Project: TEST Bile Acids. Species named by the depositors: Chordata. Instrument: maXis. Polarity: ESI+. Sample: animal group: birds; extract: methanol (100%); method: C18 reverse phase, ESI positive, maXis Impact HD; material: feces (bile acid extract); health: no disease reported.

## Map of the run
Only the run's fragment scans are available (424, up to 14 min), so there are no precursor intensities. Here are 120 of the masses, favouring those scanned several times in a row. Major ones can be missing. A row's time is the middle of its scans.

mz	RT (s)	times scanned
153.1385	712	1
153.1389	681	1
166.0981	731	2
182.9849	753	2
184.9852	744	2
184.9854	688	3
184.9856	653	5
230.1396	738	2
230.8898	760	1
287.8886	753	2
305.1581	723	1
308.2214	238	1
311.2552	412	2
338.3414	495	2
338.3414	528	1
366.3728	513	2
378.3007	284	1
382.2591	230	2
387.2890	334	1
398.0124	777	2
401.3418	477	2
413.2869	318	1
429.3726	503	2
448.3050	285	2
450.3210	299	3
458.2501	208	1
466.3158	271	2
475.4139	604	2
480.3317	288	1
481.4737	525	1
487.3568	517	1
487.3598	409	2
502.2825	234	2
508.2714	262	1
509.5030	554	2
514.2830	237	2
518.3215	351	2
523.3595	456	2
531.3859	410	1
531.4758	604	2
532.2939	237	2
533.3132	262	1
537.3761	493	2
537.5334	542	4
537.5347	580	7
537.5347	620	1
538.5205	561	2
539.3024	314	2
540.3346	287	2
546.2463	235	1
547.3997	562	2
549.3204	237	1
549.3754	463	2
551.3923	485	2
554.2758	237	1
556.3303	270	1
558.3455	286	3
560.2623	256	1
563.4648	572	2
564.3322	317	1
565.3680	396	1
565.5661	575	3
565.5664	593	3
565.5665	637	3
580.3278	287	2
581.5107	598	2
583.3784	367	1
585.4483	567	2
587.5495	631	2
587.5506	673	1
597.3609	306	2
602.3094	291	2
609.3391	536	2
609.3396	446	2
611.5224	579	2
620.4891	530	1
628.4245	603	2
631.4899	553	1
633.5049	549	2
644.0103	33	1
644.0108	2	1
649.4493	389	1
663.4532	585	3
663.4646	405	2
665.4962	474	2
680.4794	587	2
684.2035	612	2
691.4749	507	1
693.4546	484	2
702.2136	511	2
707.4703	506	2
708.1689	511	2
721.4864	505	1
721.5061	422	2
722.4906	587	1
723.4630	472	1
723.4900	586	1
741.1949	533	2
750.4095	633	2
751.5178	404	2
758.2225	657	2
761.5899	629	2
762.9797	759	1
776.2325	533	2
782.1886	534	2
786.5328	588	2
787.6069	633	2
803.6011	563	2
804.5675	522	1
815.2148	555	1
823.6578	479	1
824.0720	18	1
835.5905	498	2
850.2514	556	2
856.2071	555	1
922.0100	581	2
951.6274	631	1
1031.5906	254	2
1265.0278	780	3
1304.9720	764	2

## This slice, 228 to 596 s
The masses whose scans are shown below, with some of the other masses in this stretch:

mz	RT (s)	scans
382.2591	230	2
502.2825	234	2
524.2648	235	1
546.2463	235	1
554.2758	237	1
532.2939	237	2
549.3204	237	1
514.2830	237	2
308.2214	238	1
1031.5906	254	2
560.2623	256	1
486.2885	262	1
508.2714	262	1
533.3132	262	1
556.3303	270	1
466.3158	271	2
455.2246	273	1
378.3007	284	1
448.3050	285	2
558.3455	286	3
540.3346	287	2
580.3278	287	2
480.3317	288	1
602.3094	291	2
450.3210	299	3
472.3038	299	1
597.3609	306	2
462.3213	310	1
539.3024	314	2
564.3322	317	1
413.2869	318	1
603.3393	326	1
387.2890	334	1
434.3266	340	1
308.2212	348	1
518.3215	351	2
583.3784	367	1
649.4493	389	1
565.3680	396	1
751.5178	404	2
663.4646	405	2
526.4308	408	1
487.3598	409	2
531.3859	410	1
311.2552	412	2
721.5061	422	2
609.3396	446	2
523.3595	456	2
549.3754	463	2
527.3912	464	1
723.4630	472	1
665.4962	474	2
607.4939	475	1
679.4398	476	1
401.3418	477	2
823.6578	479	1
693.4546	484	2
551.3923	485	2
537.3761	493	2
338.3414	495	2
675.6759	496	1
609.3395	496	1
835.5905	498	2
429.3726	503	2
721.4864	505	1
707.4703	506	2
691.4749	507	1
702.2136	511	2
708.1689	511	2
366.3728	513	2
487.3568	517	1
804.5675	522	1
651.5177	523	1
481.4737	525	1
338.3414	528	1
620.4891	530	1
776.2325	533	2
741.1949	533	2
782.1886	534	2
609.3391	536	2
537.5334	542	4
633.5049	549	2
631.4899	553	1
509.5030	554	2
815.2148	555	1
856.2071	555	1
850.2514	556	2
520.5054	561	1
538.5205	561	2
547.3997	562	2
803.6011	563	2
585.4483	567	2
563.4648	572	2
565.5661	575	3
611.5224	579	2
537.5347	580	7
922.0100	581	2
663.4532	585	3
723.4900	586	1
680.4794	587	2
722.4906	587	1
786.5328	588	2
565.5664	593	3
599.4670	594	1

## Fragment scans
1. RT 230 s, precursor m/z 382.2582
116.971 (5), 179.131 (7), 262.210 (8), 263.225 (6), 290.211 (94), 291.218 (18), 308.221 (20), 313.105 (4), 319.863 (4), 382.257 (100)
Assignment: Likely formula C21H35NO5 ([M+H]+, ion C21H36NO5+). Estimated probability 0.85.
Assigned peaks: m/z 290.211 C18H28NO2+ (loss of C3H8O3) | m/z 291.218 C18H29NO2+• | m/z 308.221 C18H30NO3+ (loss of C3H6O2) | m/z 382.257 C21H36NO5+ precursor

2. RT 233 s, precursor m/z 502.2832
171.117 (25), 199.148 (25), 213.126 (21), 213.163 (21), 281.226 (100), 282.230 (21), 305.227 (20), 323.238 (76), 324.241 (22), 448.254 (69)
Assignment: Composition C25H44NO7S+; not identified further. A better scan would help confirm this.

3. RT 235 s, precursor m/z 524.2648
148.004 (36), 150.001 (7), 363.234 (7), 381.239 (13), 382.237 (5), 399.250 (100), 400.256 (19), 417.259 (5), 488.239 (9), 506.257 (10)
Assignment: [M+Na]+ of C25H43NO7S; probably CC(CC(=O)NCCS(=O)(=O)O)C1CCC2C3C(O)CC4CC(O)CCC4(C)C3CC(O)C12C or a near isomer. Estimated probability 0.72.
Assigned peaks: m/z 148.004 C2H7NNaO3S+ | m/z 363.234 C22H35O2S+ | m/z 399.250 C23H36NaO4+ | m/z 417.259 C23H38NaO5+

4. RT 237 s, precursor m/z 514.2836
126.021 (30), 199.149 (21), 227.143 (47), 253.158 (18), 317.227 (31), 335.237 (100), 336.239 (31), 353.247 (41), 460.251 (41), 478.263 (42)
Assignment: [M+H]+ of C26H43NO7S; best candidate, uncertain: 7-oxo-taurodeoxycholate, CC(CCC(=O)NCCS(=O)(=O)O)C1CCC2C3C(=O)CC4CC(O)CCC4(C)C3CC(O)C12C. Estimated probability 0.70.
Assigned peaks: m/z 126.021 C2H8NO3S+ | m/z 199.149 C15H19+ | m/z 227.143 C16H19O+ | m/z 253.158 C18H21O+ | m/z 317.227 C24H29+ | m/z 335.237 C24H31O+ | m/z 353.247 C24H33O2+ | m/z 460.251 C26H38NO4S+ (loss of 3 H2O) | m/z 478.263 C26H40NO5S+ (loss of 2 H2O)
Ranked candidates for C26H43NO7S [M+H]+: 7-oxo-taurodeoxycholate, CC(CCC(=O)NCCS(=O)(=O)O)C1CCC2C3C(=O)CC4CC(O)CCC4(C)C3CC(O)C12C (70%) | other (30%)

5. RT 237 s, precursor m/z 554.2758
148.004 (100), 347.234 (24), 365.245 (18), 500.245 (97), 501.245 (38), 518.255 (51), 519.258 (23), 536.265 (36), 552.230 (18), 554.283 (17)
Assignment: [M+Na]+ of C26H45NO8S; a weak lead is CC(CC(O)C(=O)NCCS(=O)(=O)O)C1CCC2C3C(O)CC4CC(O)CCC4(C)C3CC(O)C12C or something close to it. Estimated probability 0.51. Class: Steroids and steroid derivatives.
Assigned peaks: m/z 148.004 C2H7NNaO3S+ | m/z 536.265 C26H43NNaO7S+ (loss of H2O)
Ranked candidates for C26H45NO8S [M+Na]+: CC(CC(O)C(=O)NCCS(=O)(=O)O)C1CCC2C3C(O)CC4CC(O)CCC4(C)C3CC(O)C12C (39%) | CC(CC(O)C(=O)NCCS(=O)(=O)O)C1CC(O)C2C3C(O)CC4CC(O)CCC4(C)C3CCC12C (5%) | other (56%)

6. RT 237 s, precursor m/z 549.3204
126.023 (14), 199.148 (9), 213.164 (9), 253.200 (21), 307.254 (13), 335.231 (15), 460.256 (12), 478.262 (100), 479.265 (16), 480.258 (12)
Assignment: Elutes with scan 5, and the two masses fit one molecule, C26H45NO8S, as [M+Na]+ there and [M+NH4]+ here. That would make the ion C26H49N2O8S+.
Assigned peaks: m/z 199.148 C15H19+ | m/z 213.164 C16H21+ | m/z 478.262 C26H40NO5S+
Ranked candidates for C26H45NO8S [M+NH4]+: CC(CCC(=O)NCCS(=O)(=O)O)C1CCC2C3C(O)CC4C(O)C(O)CCC4(C)C3CC(O)C12C (8%) | CC(CC(O)C(=O)NCCS(=O)(=O)O)C1CC(O)C2C3C(O)CC4CC(O)CCC4(C)C3CCC12C (7%) | CC(CCC(=O)NCCS(=O)(=O)O)C1CCC2(O)C3C(O)CC4CC(O)CC(O)C4(C)C3CCC12C (4%) | CC(CCC(=O)NCCS(=O)(=O)O)C1CCC2C3C(O)C(O)C4CC(O)CCC4(C)C3CC(O)C12C (in silico) (4%) | other (77%)

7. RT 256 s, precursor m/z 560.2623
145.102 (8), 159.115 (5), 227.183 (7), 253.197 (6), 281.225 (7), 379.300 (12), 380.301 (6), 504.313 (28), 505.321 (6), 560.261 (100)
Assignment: No confident formula. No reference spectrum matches.

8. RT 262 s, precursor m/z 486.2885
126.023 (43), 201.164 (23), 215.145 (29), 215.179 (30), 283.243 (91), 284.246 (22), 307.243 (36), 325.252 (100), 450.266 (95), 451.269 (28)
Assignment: C25H43NO6S, [M+H]+, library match (level 2). SMILES CC(CC(=O)NCCS(=O)(=O)O)C1CCC2C3C(O)CC4CC(O)CCC4(C)C3CCC12C.
Assigned peaks: m/z 126.023 C2H8NO3S+ | m/z 201.164 C15H21+ | m/z 215.179 C16H23+ | m/z 283.243 C21H31+ | m/z 307.243 C23H31+ | m/z 325.252 C23H33O+ | m/z 450.266 C25H40NO4S+ (loss of 2 H2O)

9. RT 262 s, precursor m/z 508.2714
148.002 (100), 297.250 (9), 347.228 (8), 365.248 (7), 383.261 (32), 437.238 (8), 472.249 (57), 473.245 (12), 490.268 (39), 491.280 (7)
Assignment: Elutes with scan 8, and the two masses fit one molecule, C25H43NO6S, as [M+H]+ there and [M+Na]+ here. So this ion is probably C25H43NNaO6S+.
Assigned peaks: m/z 365.248 C20H38NaO2S+ | m/z 383.261 C22H39O3S+
Ranked candidates for C25H43NO6S [M+Na]+: CC(CC(=O)NCCS(=O)(=O)O)C1CCC2C3CCC4CC(O)CCC4(C)C3CC(O)C12C (in silico) (8%) | CC(CC(=O)NCCS(=O)(=O)O)C1CCC2C1C(C)CC1C2C(O)CC2CC(O)CCC21C (3%) | other (89%)

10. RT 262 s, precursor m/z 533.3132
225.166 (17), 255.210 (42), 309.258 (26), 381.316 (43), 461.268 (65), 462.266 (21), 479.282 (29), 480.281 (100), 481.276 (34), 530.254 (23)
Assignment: Composition C27H49O8S+; not identified further.

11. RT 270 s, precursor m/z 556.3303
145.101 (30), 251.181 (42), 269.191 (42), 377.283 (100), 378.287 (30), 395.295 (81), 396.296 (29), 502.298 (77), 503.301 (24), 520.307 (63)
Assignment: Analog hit: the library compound | CC(CCC(=O)NCCS(=O)(=O)O)C1CCC2C3C(O)CC4CC(=O)CCC4(C)C3CC(O)C12C | [M+H]+ | delta +42.0470 | +C3H6. That gives C29H49NO7S ([M+H]+). The scaffold is a hypothesis.
Assigned peaks: m/z 145.101 C11H13+ | m/z 269.191 C19H25O+ | m/z 377.283 C27H37O+ | m/z 395.295 C27H39O2+ | m/z 502.298 C29H44NO4S+ (loss of 3 H2O) | m/z 520.307 C29H46NO5S+ (loss of 2 H2O)

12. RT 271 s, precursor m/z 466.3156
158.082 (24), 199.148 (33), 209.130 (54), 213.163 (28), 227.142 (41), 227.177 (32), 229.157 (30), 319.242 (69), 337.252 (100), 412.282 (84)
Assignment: Formula C26H43NO6, ion [M+H]+. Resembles glycocholic acid (C12C(O)CC3CC(O)CCC3(C)C1CC(O)C1(C)C(C(C)CCC(=O)NCC(=O)O)CCC21) but not peak for peak; possibly an isomer. Could also be glycohyocholic acid (CC(CCC(=O)NCC(=O)O)C1CCC2C3C(O)C(O)C4CC(O)CCC4(C)C3CCC12C).
Assigned peaks: m/z 158.082 C7H12NO3+ | m/z 199.148 C15H19+ | m/z 227.142 C16H19O+ | m/z 319.242 C24H31+ | m/z 337.252 C24H33O+

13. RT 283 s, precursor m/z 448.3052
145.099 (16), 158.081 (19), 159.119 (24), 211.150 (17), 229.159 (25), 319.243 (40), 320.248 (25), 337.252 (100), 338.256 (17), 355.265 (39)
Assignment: Composition C26H42NO5+; not identified further. A better scan would help confirm this.

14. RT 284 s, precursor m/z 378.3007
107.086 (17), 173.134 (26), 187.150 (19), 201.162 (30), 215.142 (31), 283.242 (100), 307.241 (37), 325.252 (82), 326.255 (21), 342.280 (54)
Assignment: Losses from the precursor: 2 H2O to 342.280. Candidate ion formulas, none certain: C23H40NO3+, score 0.59. If right, neutral C23H39NO3, [M+H]+. Assuming C23H40NO3+: assigned ions: 342.280 C23H36NO+, 325.252 C23H33O+, 307.241 C23H31+, 283.242 C21H31+, 107.086 C8H11+. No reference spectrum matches.

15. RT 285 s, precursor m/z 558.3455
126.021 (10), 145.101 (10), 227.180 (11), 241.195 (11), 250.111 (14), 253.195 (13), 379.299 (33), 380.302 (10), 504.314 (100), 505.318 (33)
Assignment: [M+H]+ of C29H51NO7S; a weak lead is CC(CCCC(C)C1CCC2C3C(O)CC4CC(O)CCC4(C)C3CC(O)C12C)C(=O)NCCS(=O)(=O)O or something close to it. Estimated probability 0.51. Class: Steroids and steroid derivatives.
Assigned peaks: m/z 126.021 C2H8NO3S+ | m/z 145.101 C11H13+ | m/z 227.180 C17H23+ | m/z 241.195 C18H25+ | m/z 250.111 C10H20NO4S+ | m/z 253.195 C19H25+ | m/z 379.299 C27H39O+ | m/z 504.314 C29H46NO4S+ (loss of 3 H2O)
Ranked candidates for C29H51NO7S [M+H]+: CC(CCCC(C)C1CCC2C3C(O)CC4CC(O)CCC4(C)C3CC(O)C12C)C(=O)NCCS(=O)(=O)O (27%) | CC(CCCC(C)C1C(O)CC2C3C(O)CC4CC(O)CCC4(C)C3CCC21C)C(=O)NCCS(=O)(=O)O (in silico) (6%) | CC(CCCC(C)C1CCC2C3C(O)CC4CC(O)CC(O)C4(C)C3CCC12C)C(=O)NCCS(=O)(=O)O (5%) | other (62%)

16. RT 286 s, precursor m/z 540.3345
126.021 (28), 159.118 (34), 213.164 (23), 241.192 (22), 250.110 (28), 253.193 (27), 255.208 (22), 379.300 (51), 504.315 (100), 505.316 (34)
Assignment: Comes out with scan 15, and together they fit one molecule, C29H51NO7S, as [M+H]+ there and [M+H-H2O]+ here. So this ion is probably C29H50NO6S+.
Assigned peaks: m/z 126.021 C2H8NO3S+ | m/z 159.118 C12H15+ | m/z 213.164 C16H21+ | m/z 250.110 C10H20NO4S+ | m/z 379.300 C27H39O+ | m/z 504.315 C29H46NO4S+ (loss of 2 H2O)

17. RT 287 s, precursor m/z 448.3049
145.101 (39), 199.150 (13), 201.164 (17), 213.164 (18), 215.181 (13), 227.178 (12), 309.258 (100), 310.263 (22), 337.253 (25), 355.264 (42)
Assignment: Composition C26H42NO5+; not identified further. Estimated probability 1.00.
Assigned peaks: m/z 145.101 C11H13+ | m/z 201.164 C15H21+ | m/z 213.164 C16H21+ | m/z 309.258 C23H33+ | m/z 337.253 C24H33O+ | m/z 355.264 C24H35O2+ (loss of C2H7NO3)

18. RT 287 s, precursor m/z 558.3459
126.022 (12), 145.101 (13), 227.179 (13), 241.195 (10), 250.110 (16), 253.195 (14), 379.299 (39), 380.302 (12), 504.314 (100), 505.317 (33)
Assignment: [M+H]+ of C29H51NO7S; a weak lead is CC(CCCC(C)C1CCC2C3C(O)CC4CC(O)CCC4(C)C3CC(O)C12C)C(=O)NCCS(=O)(=O)O or something close to it. Estimated probability 0.51. Class: Steroids and steroid derivatives.
Assigned peaks: m/z 126.022 C2H8NO3S+ | m/z 145.101 C11H13+ | m/z 227.179 C17H23+ | m/z 241.195 C18H25+ | m/z 250.110 C10H20NO4S+ | m/z 253.195 C19H25+ | m/z 379.299 C27H39O+ | m/z 504.314 C29H46NO4S+ (loss of 3 H2O)
Ranked candidates for C29H51NO7S [M+H]+: CC(CCCC(C)C1CCC2C3C(O)CC4CC(O)CCC4(C)C3CC(O)C12C)C(=O)NCCS(=O)(=O)O (27%) | CC(CCCC(C)C1C(O)CC2C3C(O)CC4CC(O)CCC4(C)C3CCC21C)C(=O)NCCS(=O)(=O)O (in silico) (6%) | CC(CCCC(C)C1CCC2C3C(O)CC4CC(O)CC(O)C4(C)C3CCC12C)C(=O)NCCS(=O)(=O)O (5%) | other (62%)

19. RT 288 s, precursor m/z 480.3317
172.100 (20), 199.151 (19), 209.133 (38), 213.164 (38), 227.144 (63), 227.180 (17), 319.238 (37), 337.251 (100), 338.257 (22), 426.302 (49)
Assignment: No confident formula. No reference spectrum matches.

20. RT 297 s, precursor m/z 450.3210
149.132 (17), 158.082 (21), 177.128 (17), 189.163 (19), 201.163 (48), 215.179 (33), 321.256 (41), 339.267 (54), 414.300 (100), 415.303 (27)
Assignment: [M+H]+ of C26H43NO5, probably Glycoursodeoxycholic acid, CC(CCC(=O)NCC(=O)O)C1CCC2C3C(O)CC4CC(O)CCC4(C)C3CCC12C. Estimated probability 0.83.
Assigned peaks: m/z 149.132 C11H17+ | m/z 177.128 C12H17O+ | m/z 189.163 C14H21+ | m/z 201.163 C15H21+ | m/z 215.179 C16H23+ | m/z 321.256 C24H33+ | m/z 339.267 C24H35O+ | m/z 414.300 C26H40NO3+ (loss of 2 H2O)
Ranked candidates for C26H43NO5 [M+H]+: Glycoursodeoxycholic acid, CC(CCC(=O)NCC(=O)O)C1CCC2C3C(O)CC4CC(O)CCC4(C)C3CCC12C (83%) | glycodeoxycholic acid, CC(CCC(=O)NCC(=O)O)C1CCC2C3CCC4CC(O)CCC4(C)C3CC(O)C12C (3%) | other (14%)

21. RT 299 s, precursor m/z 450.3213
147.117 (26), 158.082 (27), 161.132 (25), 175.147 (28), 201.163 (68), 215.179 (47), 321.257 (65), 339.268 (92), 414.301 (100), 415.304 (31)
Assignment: [M+H]+ of C26H43NO5, probably Glycoursodeoxycholic acid, CC(CCC(=O)NCC(=O)O)C1CCC2C3C(O)CC4CC(O)CCC4(C)C3CCC12C. Estimated probability 0.84.
Assigned peaks: m/z 147.117 C11H15+ | m/z 158.082 C7H12NO3+ from *C(C)CCC(=O)NCC(=O)O | m/z 161.132 C12H17+ | m/z 175.147 C13H19+ | m/z 201.163 C15H21+ | m/z 215.179 C16H23+ | m/z 321.257 C24H33+ | m/z 339.268 C24H35O+ | m/z 414.301 C26H40NO3+ (loss of 2 H2O)
Ranked candidates for C26H43NO5 [M+H]+: Glycoursodeoxycholic acid, CC(CCC(=O)NCC(=O)O)C1CCC2C3C(O)CC4CC(O)CCC4(C)C3CCC12C (84%) | glycodeoxycholic acid, CC(CCC(=O)NCC(=O)O)C1CCC2C3CCC4CC(O)CCC4(C)C3CC(O)C12C (3%) | other (13%)

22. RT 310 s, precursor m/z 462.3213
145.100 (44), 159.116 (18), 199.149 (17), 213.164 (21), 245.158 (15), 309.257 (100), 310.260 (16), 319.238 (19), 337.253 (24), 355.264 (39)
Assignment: Fragments with one fitting formula: 159.116 C12H15+. No confident formula. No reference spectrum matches.

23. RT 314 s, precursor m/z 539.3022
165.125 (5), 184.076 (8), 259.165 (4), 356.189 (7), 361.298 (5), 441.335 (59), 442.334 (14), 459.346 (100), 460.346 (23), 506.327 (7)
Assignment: Likely formula C27H48O7S ([M+Na]+, ion C27H48NaO7S+). A better scan would help confirm this. Estimated probability 0.85.
Assigned peaks: m/z 165.125 C9H18NaO+ | m/z 441.335 C27H46NaO3+ (loss of H2O4S) | m/z 459.346 C27H48NaO4+ (loss of SO3)

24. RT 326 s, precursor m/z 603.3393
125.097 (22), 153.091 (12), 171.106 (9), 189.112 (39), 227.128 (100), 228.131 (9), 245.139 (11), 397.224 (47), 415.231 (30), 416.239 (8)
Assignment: Ion formula probably C30H51O12+.
Assigned peaks: m/z 125.097 C8H13O+ | m/z 153.091 C9H13O2+ | m/z 189.112 C9H17O4+ | m/z 227.128 C12H19O4+ | m/z 245.139 C12H21O5+ | m/z 415.231 C21H35O8+

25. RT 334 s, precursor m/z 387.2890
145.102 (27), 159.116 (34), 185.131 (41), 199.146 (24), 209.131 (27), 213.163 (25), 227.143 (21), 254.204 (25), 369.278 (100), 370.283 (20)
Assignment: Composition C25H39O3+; not identified further. This ion alone may not settle the call. Estimated probability 0.96.
Assigned peaks: m/z 145.102 C11H13+ | m/z 159.116 C12H15+ | m/z 213.163 C16H21+ | m/z 227.143 C16H19O+ | m/z 369.278 C25H37O2+ (loss of H2O)

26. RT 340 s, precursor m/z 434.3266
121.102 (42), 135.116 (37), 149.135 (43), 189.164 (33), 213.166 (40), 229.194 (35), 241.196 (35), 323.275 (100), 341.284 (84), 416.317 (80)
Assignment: [M+H]+ of C26H43NO4. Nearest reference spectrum Glycolithocholic acid, CC12CCC(O)CC1CCC1C2CCC2(C)C(C(C)CCC(=O)NCC(=O)O)CCC12; the fit is partial, so an isomer is as likely.
Assigned peaks: m/z 121.102 C9H13+ | m/z 135.116 C10H15+ | m/z 189.164 C14H21+ | m/z 241.196 C18H25+ | m/z 323.275 C24H35+ | m/z 341.284 C24H37O+ (loss of C2H7NO3) | m/z 416.317 C26H42NO3+ (loss of H2O)

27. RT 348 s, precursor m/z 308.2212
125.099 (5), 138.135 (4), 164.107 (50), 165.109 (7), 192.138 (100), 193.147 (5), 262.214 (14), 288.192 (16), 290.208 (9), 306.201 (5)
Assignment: Candidate ion formulas, none certain: C18H30NO3+, score 0.92. Assuming C18H30NO3+: assigned ions: 192.138 C12H18NO+, 164.107 C10H14NO+. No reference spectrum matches.

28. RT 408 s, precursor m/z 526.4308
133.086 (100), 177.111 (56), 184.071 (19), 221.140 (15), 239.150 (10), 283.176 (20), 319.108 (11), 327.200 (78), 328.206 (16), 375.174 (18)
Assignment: Likely formula C27H56O8 ([M+NH4]+, ion C27H60NO8+). Estimated probability 0.96.
Assigned peaks: m/z 239.150 C10H23O6+ | m/z 283.176 C12H27O7+ | m/z 327.200 C14H31O8+
Ranked candidates for C27H56O8 [M+NH4]+: CCCCCCCCCCCCCOCCOCCOCCOCCOCCOCCOCCO (17%) | CCCCCCCCCCCC(C)OCCOCCOCCOCCOCCOCCOCCO (in silico) (9%) | other (74%)

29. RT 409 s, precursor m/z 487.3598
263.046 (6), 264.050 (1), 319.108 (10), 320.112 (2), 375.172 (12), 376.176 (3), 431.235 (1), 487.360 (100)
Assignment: Ion formula probably C25H52NaO7+. This ion alone may not settle the call.

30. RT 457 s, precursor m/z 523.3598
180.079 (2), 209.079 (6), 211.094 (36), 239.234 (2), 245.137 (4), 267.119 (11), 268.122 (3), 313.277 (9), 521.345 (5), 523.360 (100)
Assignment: Ion formula probably C28H52NaO7+. Estimated probability 0.52.
Assigned peaks: m/z 209.079 C9H14NaO4+ | m/z 211.094 C9H16NaO4+ | m/z 245.137 C10H22NaO5+ | m/z 267.119 C12H20NaO5+ | m/z 523.360 C28H52NaO7+ precursor

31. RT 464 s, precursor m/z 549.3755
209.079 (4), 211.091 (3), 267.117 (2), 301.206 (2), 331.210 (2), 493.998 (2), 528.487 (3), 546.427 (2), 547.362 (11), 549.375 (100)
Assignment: Ion formula probably C30H54NaO7+.

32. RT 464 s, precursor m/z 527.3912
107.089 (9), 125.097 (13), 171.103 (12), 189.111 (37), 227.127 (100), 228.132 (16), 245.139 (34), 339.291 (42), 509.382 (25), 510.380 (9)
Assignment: Losses from the precursor: H2O to 509.382. No confident formula. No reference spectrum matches.

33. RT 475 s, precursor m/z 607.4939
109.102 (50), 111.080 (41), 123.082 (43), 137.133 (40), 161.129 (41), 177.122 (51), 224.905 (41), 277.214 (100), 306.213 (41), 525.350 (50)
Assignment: Ion formula probably C37H67O6+.

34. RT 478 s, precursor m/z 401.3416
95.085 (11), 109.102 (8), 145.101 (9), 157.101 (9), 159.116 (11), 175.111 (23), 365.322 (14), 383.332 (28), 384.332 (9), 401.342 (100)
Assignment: Likely formula C27H44O2 ([M+H]+, ion C27H45O2+). Estimated probability 0.94.
Assigned peaks: m/z 95.085 C7H11+ | m/z 109.102 C8H13+ | m/z 145.101 C11H13+ | m/z 157.101 C12H13+ | m/z 159.116 C12H15+ | m/z 175.111 C12H15O+ | m/z 383.332 C27H43O+ (loss of H2O) | m/z 401.342 C27H45O2+ precursor

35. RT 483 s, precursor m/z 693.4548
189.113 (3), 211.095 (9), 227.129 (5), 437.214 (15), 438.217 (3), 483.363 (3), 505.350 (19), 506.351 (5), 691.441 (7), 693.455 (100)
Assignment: Ion formula probably C37H66NaO10+.
Assigned peaks: m/z 189.113 C9H17O4+ | m/z 211.095 C9H16NaO4+ | m/z 437.214 C21H34NaO8+ | m/z 693.455 C37H66NaO10+ precursor

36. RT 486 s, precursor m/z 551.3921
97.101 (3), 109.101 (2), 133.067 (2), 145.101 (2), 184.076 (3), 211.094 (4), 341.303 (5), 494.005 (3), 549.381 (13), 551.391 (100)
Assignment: Fragments with one fitting formula: 145.101 C11H13+, 109.101 C8H13+, 97.101 C7H13+. No confident formula. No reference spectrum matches.

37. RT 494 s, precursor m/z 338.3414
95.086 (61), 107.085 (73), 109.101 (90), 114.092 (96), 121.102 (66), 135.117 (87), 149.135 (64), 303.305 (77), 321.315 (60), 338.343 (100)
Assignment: Tentatively the lipid FA 22:1 amide (C22H43NO, [M+H]+). Estimated probability 0.51.
Assigned peaks: m/z 95.086 C7H11+ | m/z 107.085 C8H11+ | m/z 109.101 C8H13+ | m/z 114.092 C6H12NO+ | m/z 121.102 C9H13+ | m/z 135.117 C10H15+ | m/z 303.305 C22H39+ (loss of H2O + NH3) | m/z 321.315 C22H41O+ (loss of NH3) | m/z 338.343 C22H44NO+ precursor

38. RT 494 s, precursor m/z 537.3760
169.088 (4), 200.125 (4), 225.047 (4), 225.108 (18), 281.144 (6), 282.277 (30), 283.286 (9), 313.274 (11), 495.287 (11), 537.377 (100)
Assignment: Ion formula probably C29H54NaO7+. A better scan would help confirm this.

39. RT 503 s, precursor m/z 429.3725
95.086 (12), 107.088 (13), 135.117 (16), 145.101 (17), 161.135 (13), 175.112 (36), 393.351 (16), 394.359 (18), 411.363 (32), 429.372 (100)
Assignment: Composition C29H49O2+; not identified further.

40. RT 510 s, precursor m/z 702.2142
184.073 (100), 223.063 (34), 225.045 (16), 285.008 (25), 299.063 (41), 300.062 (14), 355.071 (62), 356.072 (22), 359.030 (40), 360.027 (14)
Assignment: Likely siloxane background ion. Estimated probability 0.95.

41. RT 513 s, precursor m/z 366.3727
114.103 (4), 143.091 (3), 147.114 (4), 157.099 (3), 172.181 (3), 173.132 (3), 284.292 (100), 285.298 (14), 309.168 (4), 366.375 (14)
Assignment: Composition C24H48NO+; not identified further. A better scan would help confirm this.

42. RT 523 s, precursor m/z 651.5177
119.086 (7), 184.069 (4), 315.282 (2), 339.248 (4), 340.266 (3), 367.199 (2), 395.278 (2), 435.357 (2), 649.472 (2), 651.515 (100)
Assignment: Fragments with one fitting formula: 119.086 C9H11+. No confident formula. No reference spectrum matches.

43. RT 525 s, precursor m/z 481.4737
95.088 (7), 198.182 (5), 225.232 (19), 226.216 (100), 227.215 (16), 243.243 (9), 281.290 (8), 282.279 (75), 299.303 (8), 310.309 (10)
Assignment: Likely formula C30H60N2O2 ([M+H]+, ion C30H61N2O2+). Estimated probability 0.97.
Assigned peaks: m/z 225.232 C14H29N2+ | m/z 226.216 C14H28NO+ | m/z 243.243 C14H31N2O+ | m/z 282.279 C18H36NO+ | m/z 310.309 C20H40NO+
Ranked candidates for C30H60N2O2 [M+H]+: CCCCCCCCCCCCCCCC(=O)NCCNC(=O)CCCCCCCCCCC (in silico) (18%) | other (82%)

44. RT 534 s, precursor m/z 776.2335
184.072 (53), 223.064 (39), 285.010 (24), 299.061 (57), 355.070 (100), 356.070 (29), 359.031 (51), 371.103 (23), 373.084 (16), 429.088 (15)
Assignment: Likely siloxane background ion. Estimated probability 0.95.

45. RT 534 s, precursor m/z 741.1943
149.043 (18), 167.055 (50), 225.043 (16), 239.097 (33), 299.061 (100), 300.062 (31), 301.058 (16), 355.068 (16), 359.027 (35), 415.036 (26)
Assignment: Likely siloxane background ion. Estimated probability 0.95.

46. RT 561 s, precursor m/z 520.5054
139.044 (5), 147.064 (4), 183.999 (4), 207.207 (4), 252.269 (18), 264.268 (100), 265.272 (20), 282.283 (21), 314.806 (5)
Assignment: Probably Cer 34:1;O2, C34H67NO3, as [M+H-H2O]+. Estimated probability 0.75.
Assigned peaks: m/z 252.269 C17H34N+ | m/z 264.268 C18H34N+

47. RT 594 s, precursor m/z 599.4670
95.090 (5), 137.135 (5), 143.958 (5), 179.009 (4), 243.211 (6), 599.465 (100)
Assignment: Ion formula probably C38H63O5+.

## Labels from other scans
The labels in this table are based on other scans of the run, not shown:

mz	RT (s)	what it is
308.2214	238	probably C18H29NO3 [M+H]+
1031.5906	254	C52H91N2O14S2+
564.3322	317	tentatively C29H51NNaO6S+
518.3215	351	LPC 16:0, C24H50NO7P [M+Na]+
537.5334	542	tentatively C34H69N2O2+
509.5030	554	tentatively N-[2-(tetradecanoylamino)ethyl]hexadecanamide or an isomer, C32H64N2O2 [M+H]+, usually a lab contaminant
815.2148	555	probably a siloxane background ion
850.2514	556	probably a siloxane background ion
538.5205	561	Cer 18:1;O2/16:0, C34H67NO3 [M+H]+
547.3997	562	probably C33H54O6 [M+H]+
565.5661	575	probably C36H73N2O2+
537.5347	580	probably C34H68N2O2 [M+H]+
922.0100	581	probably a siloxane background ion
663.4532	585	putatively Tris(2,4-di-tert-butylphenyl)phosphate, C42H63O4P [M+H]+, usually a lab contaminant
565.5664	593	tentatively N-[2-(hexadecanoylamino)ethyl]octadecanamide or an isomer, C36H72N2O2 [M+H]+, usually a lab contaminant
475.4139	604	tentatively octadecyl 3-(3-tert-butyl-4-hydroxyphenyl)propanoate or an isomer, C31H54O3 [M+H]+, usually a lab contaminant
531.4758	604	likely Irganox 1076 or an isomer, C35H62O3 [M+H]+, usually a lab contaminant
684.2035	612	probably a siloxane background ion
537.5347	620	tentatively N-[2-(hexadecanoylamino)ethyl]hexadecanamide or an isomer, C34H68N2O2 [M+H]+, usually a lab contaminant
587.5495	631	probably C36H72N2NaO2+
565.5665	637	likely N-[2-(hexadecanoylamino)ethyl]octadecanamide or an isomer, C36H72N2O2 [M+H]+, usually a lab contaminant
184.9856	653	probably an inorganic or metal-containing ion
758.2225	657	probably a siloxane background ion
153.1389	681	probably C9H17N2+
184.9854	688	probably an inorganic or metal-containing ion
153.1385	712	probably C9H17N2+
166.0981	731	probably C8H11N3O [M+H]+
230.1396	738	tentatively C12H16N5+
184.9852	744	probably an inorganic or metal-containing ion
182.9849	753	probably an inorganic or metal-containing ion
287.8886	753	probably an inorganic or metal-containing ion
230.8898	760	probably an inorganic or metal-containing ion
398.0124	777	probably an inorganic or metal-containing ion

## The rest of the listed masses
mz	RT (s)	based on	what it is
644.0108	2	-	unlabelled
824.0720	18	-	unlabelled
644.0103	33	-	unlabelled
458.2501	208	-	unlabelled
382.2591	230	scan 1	probably C21H35NO5 [M+H]+
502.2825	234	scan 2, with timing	probably [M+H]+ of the molecule that gives 524.2648 (C25H43NO7S)
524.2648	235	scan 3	likely CC(CC(=O)NCCS(=O)(=O)O)C1CCC2C3C(O)CC4CC(O)CCC4(C)C3CC(O)C12C or an isomer, C25H43NO7S [M+Na]+
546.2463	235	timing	probably [M+2Na-H]+ of the molecule that gives 524.2648 (C25H43NO7S)
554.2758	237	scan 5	tentatively CC(CC(O)C(=O)NCCS(=O)(=O)O)C1CCC2C3C(O)CC4CC(O)CCC4(C)C3CC(O)C12C or an isomer, C26H45NO8S [M+Na]+
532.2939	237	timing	probably [M+H]+ of the molecule that gives 554.2758 (C26H45NO8S)
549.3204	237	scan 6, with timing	probably [M+NH4]+ of the molecule that gives 554.2758 (C26H45NO8S)
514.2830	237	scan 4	tentatively 7-oxo-taurodeoxycholate, C26H43NO7S [M+H]+
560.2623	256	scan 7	unlabelled
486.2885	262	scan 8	putatively CC(CC(=O)NCCS(=O)(=O)O)C1CCC2C3C(O)CC4CC(O)CCC4(C)C3CCC12C, C25H43NO6S [M+H]+
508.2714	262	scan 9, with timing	probably [M+Na]+ of the molecule that gives 486.2885 (C25H43NO6S)
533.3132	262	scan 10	probably C27H49O8S+
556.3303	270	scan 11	probably C29H49NO7S [M+H]+
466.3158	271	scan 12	tentatively glycocholic acid or an isomer, C26H43NO6 [M+H]+
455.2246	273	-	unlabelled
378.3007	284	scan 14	unlabelled
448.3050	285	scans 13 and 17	probably C26H42NO5+
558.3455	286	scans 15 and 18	tentatively CC(CCCC(C)C1CCC2C3C(O)CC4CC(O)CCC4(C)C3CC(O)C12C)C(=O)NCCS(=O)(=O)O or an isomer, C29H51NO7S [M+H]+
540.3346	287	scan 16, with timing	probably [M+H-H2O]+ of the molecule that gives 558.3455 (C29H51NO7S)
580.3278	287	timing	probably [M+Na]+ of the molecule that gives 558.3455 (C29H51NO7S)
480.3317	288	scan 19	unlabelled
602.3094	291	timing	probably [M+2Na-H]+ of the molecule that gives 558.3455 (C29H51NO7S)
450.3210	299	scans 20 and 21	likely Glycoursodeoxycholic acid, C26H43NO5 [M+H]+
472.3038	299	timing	probably [M+Na]+ of the molecule that gives 450.3210 (likely Glycoursodeoxycholic acid)
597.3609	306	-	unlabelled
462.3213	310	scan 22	unlabelled
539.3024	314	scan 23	probably C27H48O7S [M+Na]+
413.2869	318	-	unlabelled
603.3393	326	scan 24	tentatively C30H51O12+
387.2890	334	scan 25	probably C25H39O3+
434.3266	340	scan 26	tentatively Glycolithocholic acid or an isomer, C26H43NO4 [M+H]+
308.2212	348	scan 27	unlabelled
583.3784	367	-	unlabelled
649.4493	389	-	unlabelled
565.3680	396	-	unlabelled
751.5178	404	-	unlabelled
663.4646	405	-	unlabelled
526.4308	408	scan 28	probably C27H56O8 [M+NH4]+
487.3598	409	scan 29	tentatively C25H52NaO7+
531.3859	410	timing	probably [M+Na]+ of the molecule that gives 526.4308 (C27H56O8)
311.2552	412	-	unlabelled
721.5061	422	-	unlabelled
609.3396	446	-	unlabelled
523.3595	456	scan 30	tentatively C28H52NaO7+
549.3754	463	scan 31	tentatively C30H54NaO7+
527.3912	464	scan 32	unlabelled
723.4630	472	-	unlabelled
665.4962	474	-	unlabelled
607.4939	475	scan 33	tentatively C37H67O6+
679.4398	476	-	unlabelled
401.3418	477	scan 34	probably C27H44O2 [M+H]+
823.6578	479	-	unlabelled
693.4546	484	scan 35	tentatively C37H66NaO10+
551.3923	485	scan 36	unlabelled
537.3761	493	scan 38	tentatively C29H54NaO7+
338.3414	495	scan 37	tentatively FA 22:1 amide, C22H43NO [M+H]+, usually a lab contaminant
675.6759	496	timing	probably [2M+H]+ of the molecule that gives 338.3414 (tentatively FA 22:1 amide), usually a lab contaminant
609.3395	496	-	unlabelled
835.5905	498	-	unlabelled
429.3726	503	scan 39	probably C29H49O2+
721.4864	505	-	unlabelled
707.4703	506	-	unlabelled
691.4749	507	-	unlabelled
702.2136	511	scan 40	probably a siloxane background ion
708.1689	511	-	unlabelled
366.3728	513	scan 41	probably C24H48NO+
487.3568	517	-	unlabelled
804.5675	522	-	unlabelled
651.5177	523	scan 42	unlabelled
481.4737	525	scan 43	probably C30H60N2O2 [M+H]+
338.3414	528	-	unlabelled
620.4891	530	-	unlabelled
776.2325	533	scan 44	probably a siloxane background ion
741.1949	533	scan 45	probably a siloxane background ion
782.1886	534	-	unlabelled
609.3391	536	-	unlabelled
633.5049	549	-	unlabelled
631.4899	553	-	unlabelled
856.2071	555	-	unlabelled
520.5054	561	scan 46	likely Cer 34:1;O2, C34H67NO3 [M+H-H2O]+
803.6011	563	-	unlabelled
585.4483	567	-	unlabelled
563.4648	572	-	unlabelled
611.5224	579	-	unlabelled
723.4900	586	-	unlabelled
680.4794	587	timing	probably [M+NH4]+ of the molecule that gives 663.4532 (putatively Tris(2,4-di-tert-butylphenyl)phosphate), usually a lab contaminant
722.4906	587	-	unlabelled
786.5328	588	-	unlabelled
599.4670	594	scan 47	tentatively C38H63O5+
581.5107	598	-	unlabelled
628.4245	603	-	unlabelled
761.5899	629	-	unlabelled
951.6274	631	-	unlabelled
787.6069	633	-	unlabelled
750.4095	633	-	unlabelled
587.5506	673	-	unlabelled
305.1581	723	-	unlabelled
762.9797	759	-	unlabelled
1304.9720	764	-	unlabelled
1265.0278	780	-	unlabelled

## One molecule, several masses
- At 235 s, 3 masses probably come from one molecule, likely CC(CC(=O)NCCS(=O)(=O)O)C1CCC2C3C(O)CC4CC(O)CCC4(C)C3CC(O)C12C or an isomer (C25H43NO7S): 524.2648 [M+Na]+, 502.2825 [M+H]+ and 546.2463 [M+2Na-H]+.
- At 237 s, 3 masses probably come from one molecule, tentatively CC(CC(O)C(=O)NCCS(=O)(=O)O)C1CCC2C3C(O)CC4CC(O)CCC4(C)C3CC(O)C12C or an isomer (C26H45NO8S): 554.2758 [M+Na]+, 532.2939 [M+H]+ and 549.3204 [M+NH4]+.
- At 262 s, 2 masses probably come from one molecule, putatively CC(CC(=O)NCCS(=O)(=O)O)C1CCC2C3C(O)CC4CC(O)CCC4(C)C3CCC12C (C25H43NO6S): 486.2885 [M+H]+ and 508.2714 [M+Na]+.
- At 286 s, 4 masses probably come from one molecule, tentatively CC(CCCC(C)C1CCC2C3C(O)CC4CC(O)CCC4(C)C3CC(O)C12C)C(=O)NCCS(=O)(=O)O or an isomer (C29H51NO7S): 558.3455 [M+H]+, 580.3278 [M+Na]+, 540.3346 [M+H-H2O]+ and 602.3094 [M+2Na-H]+.
- At 299 s, 2 masses probably come from one molecule, likely Glycoursodeoxycholic acid (C26H43NO5): 450.3210 [M+H]+ and 472.3038 [M+Na]+.
- At 408 s, 2 masses probably come from one molecule, C27H56O8: 526.4308 [M+NH4]+ and 531.3859 [M+Na]+.
- At 495 s, 2 masses probably come from one molecule, tentatively FA 22:1 amide (C22H43NO), usually a lab contaminant: 338.3414 [M+H]+ and 675.6759 [2M+H]+.
- At 585 s, 2 masses probably come from one molecule, putatively Tris(2,4-di-tert-butylphenyl)phosphate (C42H63O4P), usually a lab contaminant: 663.4532 [M+H]+ and 680.4794 [M+NH4]+.